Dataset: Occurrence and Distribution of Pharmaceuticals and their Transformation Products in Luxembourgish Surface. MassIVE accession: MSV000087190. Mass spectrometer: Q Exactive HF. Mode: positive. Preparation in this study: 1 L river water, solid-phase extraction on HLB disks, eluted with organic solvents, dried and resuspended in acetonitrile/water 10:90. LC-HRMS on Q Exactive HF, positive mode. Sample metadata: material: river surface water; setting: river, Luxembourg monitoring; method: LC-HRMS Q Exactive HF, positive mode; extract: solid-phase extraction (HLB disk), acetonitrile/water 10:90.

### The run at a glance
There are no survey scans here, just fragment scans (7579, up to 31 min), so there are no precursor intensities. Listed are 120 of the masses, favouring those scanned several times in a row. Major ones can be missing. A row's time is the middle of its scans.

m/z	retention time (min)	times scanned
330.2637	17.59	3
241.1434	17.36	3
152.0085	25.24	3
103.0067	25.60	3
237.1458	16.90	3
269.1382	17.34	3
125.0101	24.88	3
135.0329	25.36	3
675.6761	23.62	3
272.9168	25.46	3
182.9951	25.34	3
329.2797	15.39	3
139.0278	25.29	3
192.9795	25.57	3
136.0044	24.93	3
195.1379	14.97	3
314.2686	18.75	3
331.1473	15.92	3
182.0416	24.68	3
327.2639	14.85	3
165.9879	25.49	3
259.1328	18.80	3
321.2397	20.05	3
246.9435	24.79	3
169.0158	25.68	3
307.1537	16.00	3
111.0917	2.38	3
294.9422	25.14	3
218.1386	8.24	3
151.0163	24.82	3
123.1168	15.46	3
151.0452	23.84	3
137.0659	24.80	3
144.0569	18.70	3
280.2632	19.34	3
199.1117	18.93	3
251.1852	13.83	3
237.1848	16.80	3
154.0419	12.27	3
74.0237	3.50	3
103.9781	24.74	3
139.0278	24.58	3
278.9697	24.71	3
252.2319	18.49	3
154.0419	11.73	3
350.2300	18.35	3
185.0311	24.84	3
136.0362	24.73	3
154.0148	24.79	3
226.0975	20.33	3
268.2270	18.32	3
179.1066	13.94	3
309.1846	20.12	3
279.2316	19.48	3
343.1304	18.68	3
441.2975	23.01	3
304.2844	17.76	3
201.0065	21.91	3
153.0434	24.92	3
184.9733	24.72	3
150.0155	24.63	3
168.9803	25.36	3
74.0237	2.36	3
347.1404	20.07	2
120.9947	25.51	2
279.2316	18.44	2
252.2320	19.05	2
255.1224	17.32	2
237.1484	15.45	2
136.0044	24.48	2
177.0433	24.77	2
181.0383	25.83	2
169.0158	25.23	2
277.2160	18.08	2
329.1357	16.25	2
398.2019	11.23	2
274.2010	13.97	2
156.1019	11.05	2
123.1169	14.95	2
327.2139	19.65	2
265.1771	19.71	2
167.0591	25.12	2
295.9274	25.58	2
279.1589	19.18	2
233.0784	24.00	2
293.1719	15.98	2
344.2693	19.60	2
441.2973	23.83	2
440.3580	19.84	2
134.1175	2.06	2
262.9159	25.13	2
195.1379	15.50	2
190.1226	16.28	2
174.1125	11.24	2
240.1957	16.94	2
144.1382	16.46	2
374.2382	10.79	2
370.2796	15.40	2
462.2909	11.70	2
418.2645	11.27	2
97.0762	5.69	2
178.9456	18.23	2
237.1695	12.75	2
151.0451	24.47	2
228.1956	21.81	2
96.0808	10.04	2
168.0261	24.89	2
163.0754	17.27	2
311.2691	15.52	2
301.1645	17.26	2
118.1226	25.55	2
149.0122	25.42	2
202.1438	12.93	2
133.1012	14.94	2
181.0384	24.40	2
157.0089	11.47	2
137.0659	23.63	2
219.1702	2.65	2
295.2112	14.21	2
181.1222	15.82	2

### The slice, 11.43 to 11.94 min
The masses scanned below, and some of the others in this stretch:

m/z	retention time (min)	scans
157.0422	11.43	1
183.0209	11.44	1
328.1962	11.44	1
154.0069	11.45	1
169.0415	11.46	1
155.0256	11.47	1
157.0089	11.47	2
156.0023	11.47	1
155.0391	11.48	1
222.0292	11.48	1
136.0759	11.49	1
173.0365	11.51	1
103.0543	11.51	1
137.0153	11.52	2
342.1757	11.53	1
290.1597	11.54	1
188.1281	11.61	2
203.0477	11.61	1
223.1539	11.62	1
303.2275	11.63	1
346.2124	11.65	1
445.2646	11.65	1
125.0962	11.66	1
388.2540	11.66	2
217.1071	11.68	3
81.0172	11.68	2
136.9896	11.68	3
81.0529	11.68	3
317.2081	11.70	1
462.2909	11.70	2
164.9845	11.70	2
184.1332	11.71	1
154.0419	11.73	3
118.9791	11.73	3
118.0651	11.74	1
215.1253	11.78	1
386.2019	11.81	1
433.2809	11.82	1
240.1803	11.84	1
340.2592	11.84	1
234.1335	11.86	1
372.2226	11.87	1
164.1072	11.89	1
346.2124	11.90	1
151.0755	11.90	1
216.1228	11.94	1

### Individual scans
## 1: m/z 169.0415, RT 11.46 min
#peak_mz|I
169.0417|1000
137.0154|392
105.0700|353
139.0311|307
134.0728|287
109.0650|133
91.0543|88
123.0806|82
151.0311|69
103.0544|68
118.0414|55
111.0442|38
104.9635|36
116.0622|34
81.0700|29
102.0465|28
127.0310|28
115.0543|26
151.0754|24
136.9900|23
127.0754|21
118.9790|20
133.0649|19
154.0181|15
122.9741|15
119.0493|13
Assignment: Ion formula C9H10ClO+; adduct and structure open.
Peak formulas, by exact mass:
m/z 81.0700 C6H9+ (loss of C3HClO)
m/z 91.0543 C7H7+ (loss of C2H3ClO)
m/z 103.0544 C8H7+ (loss of CH3ClO)
m/z 105.0700 C8H9+ (loss of CHClO)
m/z 109.0650 C7H9O+ (loss of C2HCl)
m/z 115.0543 C9H7+
m/z 127.0310 C7H8Cl+ (loss of C2H2O)
m/z 133.0649 C9H9O+ (loss of HCl)
m/z 134.0728 C9H10O+•
m/z 137.0154 C8H6Cl+ (loss of CH4O)
m/z 139.0311 C8H8Cl+ (loss of CH2O)
m/z 151.0311 C9H8Cl+ (loss of H2O)
m/z 169.0417 C9H10ClO+ precursor
Possible structures for C9H11ClO2 [M+H-H2O]+ (probability):
1-(4-chlorophenyl)-2-methoxyethanol, COCC(O)c1ccc(Cl)cc1 0.10
other 0.90

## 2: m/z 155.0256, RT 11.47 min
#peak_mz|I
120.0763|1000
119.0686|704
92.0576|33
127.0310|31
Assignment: Tentative composition C8H8ClO+. May be an in-source fragment.

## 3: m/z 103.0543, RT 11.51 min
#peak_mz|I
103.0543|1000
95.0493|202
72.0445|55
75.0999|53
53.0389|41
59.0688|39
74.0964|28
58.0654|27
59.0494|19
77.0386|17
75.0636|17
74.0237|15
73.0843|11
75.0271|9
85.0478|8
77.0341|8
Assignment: Ion formula C8H7+; adduct and structure open. This ion alone may not settle the call.

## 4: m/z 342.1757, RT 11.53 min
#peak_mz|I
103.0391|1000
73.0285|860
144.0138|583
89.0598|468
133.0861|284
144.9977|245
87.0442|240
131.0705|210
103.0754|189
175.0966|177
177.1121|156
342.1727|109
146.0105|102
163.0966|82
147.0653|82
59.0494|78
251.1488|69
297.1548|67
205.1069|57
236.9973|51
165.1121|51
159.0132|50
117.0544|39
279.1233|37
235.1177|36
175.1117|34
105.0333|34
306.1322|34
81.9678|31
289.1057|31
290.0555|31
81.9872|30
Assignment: Ion formula C13H28NO9+; adduct and structure open.
Peak formulas, by exact mass:
m/z 59.0494 C3H7O+
m/z 73.0285 C3H5O2+
m/z 87.0442 C4H7O2+
m/z 89.0598 C4H9O2+
m/z 103.0391 C4H7O3+
m/z 103.0754 C5H11O2+
m/z 131.0705 C6H11O3+
m/z 133.0861 C6H13O3+
m/z 147.0653 C6H11O4+
m/z 163.0966 C7H15O4+
m/z 165.1121 C7H17O4+
m/z 175.0966 C8H15O4+
m/z 177.1121 C8H17O4+
m/z 205.1069 C9H17O5+
m/z 251.1488 C11H23O6+ (loss of C2H5NO3)
m/z 297.1548 C12H25O8+ (loss of CH3NO)
m/z 342.1727 C13H28NO9+ precursor

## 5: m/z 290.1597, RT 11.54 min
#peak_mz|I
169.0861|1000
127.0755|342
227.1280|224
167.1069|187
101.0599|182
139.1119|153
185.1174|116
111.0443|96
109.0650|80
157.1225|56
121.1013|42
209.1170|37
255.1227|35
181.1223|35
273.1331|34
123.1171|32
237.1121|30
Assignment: Ion formula C13H24NO6+; adduct and structure open.
Peak formulas, by exact mass:
m/z 101.0599 C5H9O2+
m/z 109.0650 C7H9O+
m/z 111.0443 C6H7O2+
m/z 121.1013 C9H13+
m/z 127.0755 C7H11O2+
m/z 139.1119 C9H15O+
m/z 157.1225 C9H17O2+
m/z 167.1069 C10H15O2+
m/z 169.0861 C9H13O3+
m/z 185.1174 C10H17O3+
m/z 227.1280 C12H19O4+ (loss of CH5NO2)

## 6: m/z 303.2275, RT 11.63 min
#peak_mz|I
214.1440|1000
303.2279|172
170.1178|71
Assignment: Ranked ion formulas (unconfirmed): C15H31N2O4+ 0.79. If right, neutral C15H30N2O4, [M+H]+. If C15H31N2O4+: assigned product ions: 214.1440 C11H20NO3+, 170.1178 C9H16NO2+. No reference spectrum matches.

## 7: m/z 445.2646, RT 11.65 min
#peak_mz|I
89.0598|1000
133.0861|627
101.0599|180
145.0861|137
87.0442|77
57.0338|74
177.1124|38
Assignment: Ion C19H41O11+, likely [M+H]+ of C19H40O11; structure open. Likely class: Glycerolipids.
Peak formulas, by exact mass:
m/z 57.0338 C3H5O+
m/z 87.0442 C4H7O2+
m/z 89.0598 C4H9O2+
m/z 101.0599 C5H9O2+
m/z 133.0861 C6H13O3+
m/z 145.0861 C7H13O3+

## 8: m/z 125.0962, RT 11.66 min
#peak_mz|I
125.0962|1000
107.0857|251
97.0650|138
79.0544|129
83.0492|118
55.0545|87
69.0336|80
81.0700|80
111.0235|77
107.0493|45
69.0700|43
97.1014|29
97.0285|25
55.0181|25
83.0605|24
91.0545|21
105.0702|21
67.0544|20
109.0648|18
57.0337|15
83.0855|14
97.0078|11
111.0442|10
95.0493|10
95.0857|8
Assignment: Ion formula C8H13O+; adduct and structure open.
Peak formulas, by exact mass:
m/z 55.0181 C3H3O+ (loss of C5H10)
m/z 55.0545 C4H7+ (loss of C4H6O)
m/z 57.0337 C3H5O+ (loss of C5H8)
m/z 67.0544 C5H7+ (loss of C3H6O)
m/z 69.0336 C4H5O+ (loss of C4H8)
m/z 69.0700 C5H9+ (loss of C3H4O)
m/z 79.0544 C6H7+ (loss of C2H6O)
m/z 81.0700 C6H9+ (loss of C2H4O)
m/z 83.0492 C5H7O+ (loss of C3H6)
m/z 83.0855 C6H11+ (loss of C2H2O)
m/z 91.0545 C7H7+
m/z 97.0650 C6H9O+ (loss of C2H4)
m/z 97.1014 C7H13+ (loss of CO)
m/z 107.0857 C8H11+ (loss of H2O)
m/z 109.0648 C7H9O+ (loss of CH4)
m/z 125.0962 C8H13O+ precursor

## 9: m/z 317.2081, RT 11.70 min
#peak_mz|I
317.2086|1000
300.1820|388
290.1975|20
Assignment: Precursor loses NH3 to 300.1820. Ranked ion formulas (unconfirmed): C15H29N2O5+ 0.72; C16H33N2S2+ 0.19. If right, neutral C15H28N2O5, [M+H]+. If C15H29N2O5+: peaks explained: 300.1820 C15H26NO5+, 290.1975 C14H28NO5+. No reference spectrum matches.

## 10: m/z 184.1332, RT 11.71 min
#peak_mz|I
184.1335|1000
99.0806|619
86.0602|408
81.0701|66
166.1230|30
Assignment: Ion formula C10H18NO2+; adduct and structure open.
Peak formulas, by exact mass:
m/z 81.0701 C6H9+
m/z 86.0602 C4H8NO+ (loss of C6H10O)
m/z 99.0806 C6H11O+ (loss of C4H7NO)
m/z 166.1230 C10H16NO+ (loss of H2O)
m/z 184.1335 C10H18NO2+ precursor

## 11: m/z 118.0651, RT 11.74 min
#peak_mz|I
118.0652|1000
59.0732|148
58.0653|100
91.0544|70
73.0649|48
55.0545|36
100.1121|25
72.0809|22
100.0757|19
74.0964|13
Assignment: Ion formula C8H8N+; adduct and structure open.

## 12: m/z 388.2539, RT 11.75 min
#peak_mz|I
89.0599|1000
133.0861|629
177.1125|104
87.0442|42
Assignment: Tentatively Octaethylene glycol, OCCOCCOCCOCCOCCOCCOCCOCCO (C16H34O9, [M+NH4]+). Likely class: Organooxygen compounds.
Peak formulas, by exact mass:
m/z 87.0442 C4H7O2+
m/z 89.0599 C4H9O2+
m/z 133.0861 C6H13O3+
m/z 177.1125 C8H17O4+
Possible structures for C16H34O9 [M+NH4]+ (probability):
Octaethylene glycol, OCCOCCOCCOCCOCCOCCOCCOCCO 0.69
other 0.31

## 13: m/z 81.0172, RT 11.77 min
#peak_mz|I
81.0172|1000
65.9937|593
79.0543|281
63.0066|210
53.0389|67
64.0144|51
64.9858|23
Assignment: Precursor loses H2O to 63.0066. Formula: undetermined. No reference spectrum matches.

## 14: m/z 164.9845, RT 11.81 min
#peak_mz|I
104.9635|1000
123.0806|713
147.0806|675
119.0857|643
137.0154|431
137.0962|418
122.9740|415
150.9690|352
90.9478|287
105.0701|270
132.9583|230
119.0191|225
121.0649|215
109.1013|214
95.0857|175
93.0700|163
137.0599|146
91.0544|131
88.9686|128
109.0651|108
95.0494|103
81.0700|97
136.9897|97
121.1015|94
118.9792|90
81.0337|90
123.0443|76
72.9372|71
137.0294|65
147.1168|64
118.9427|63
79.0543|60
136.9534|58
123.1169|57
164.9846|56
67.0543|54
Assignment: Probably not a sample metabolite as such: iron adduct ion, FeC3H9O4+. This scan alone may not settle the call.

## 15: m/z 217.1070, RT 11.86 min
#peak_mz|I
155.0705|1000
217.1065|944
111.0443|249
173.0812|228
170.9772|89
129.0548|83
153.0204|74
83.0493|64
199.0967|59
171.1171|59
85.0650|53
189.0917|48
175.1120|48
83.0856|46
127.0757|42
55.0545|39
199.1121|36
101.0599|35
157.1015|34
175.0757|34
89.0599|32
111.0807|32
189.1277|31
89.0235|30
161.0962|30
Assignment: Ion C10H17O5+, likely [M+H]+ of C10H16O5; structure open.
Peak formulas, by exact mass:
m/z 83.0493 C5H7O+
m/z 83.0856 C6H11+
m/z 85.0650 C5H9O+
m/z 111.0443 C6H7O2+
m/z 127.0757 C7H11O2+ (loss of C3H6O3)
m/z 129.0548 C6H9O3+ (loss of C4H8O2)
m/z 155.0705 C8H11O3+ (loss of C2H6O2)
m/z 173.0812 C8H13O4+ (loss of C2H4O)
m/z 199.0967 C10H15O4+ (loss of H2O)
m/z 217.1065 C10H17O5+ precursor
Possible structures (probability):
Lactone G (AA-DEG), O=C1CCCCC(=O)OCCOCCO1 as [M+H]+ 0.21
bis(2-hydroxyethyl) hexanedioate, O=C(CCCCC(=O)OCCO)OCCO as [M+H-H2O]+ 0.06
other 0.73

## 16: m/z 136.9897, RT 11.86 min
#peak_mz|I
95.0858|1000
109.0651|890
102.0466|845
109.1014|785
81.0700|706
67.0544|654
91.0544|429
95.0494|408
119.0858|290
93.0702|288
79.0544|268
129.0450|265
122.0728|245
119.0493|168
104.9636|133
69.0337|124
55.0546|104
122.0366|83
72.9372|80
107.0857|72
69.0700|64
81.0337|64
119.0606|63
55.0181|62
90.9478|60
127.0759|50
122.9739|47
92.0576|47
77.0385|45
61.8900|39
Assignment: Precursor loses CH4O to 104.9636. Small ions: 55.0181 C3H3O+. Formula: undetermined. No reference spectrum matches.

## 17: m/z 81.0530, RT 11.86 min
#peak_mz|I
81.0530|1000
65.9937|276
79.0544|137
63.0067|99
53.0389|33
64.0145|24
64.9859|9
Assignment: Tentative composition C5H6N+. The selected precursor is its M+1 isotope peak.

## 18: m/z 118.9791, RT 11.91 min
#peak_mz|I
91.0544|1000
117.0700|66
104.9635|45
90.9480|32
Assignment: Formula: undetermined. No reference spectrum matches.

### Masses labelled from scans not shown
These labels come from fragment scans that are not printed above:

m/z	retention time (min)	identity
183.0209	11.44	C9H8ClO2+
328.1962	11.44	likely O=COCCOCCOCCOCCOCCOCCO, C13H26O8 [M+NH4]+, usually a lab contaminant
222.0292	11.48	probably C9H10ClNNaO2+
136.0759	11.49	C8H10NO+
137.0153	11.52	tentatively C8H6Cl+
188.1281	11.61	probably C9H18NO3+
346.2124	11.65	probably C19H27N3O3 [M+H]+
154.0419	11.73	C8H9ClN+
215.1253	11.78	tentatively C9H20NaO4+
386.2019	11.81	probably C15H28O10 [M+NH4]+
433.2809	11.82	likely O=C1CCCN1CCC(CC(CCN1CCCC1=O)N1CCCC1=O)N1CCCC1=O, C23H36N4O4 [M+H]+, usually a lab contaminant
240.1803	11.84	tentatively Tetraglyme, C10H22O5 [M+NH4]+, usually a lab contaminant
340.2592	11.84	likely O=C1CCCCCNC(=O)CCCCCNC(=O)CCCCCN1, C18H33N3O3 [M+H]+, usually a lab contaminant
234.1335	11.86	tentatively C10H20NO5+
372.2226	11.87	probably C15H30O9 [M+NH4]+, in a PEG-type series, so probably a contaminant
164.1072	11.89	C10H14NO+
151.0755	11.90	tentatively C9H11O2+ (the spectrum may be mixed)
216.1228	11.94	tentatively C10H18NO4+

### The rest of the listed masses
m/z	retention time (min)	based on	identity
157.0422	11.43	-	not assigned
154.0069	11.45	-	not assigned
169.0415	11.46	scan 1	C9H10ClO+
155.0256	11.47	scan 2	tentatively C8H8ClO+
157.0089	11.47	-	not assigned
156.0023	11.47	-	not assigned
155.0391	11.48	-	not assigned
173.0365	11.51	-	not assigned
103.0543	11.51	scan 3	probably C8H7+
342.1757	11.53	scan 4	C13H28NO9+
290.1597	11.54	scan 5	C13H24NO6+
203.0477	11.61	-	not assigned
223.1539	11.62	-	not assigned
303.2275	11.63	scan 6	not assigned
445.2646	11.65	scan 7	probably C19H40O11 [M+H]+, in a PEG-type series, so probably a contaminant
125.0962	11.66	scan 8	C8H13O+
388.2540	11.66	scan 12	tentatively Octaethylene glycol, C16H34O9 [M+NH4]+, usually a lab contaminant
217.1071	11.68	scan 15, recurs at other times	probably C10H16O5 [M+H]+ (perhaps background, or a peak's tail)
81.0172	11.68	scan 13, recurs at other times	not assigned (perhaps background, or a peak's tail)
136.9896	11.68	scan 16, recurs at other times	not assigned (perhaps background, or a peak's tail)
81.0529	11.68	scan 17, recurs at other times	perhaps an isotope peak of C5H6N+ (perhaps background, or a peak's tail)
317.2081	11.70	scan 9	not assigned
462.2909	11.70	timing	probably [M+NH4]+ of the molecule that gives 445.2646 (C19H40O11), in a PEG-type series, so probably a contaminant
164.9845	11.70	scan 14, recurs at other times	probably an iron adduct ion (perhaps background, or a peak's tail)
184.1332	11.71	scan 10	C10H18NO2+
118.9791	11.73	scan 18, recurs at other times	not assigned (perhaps background, or a peak's tail)
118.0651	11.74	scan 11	probably C8H8N+
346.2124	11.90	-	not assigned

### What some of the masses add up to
- At 11.65 min, 2 masses probably come from one molecule, C19H40O11, in a PEG-type series, so probably a contaminant: 445.2646 [M+H]+ and 462.2909 [M+NH4]+.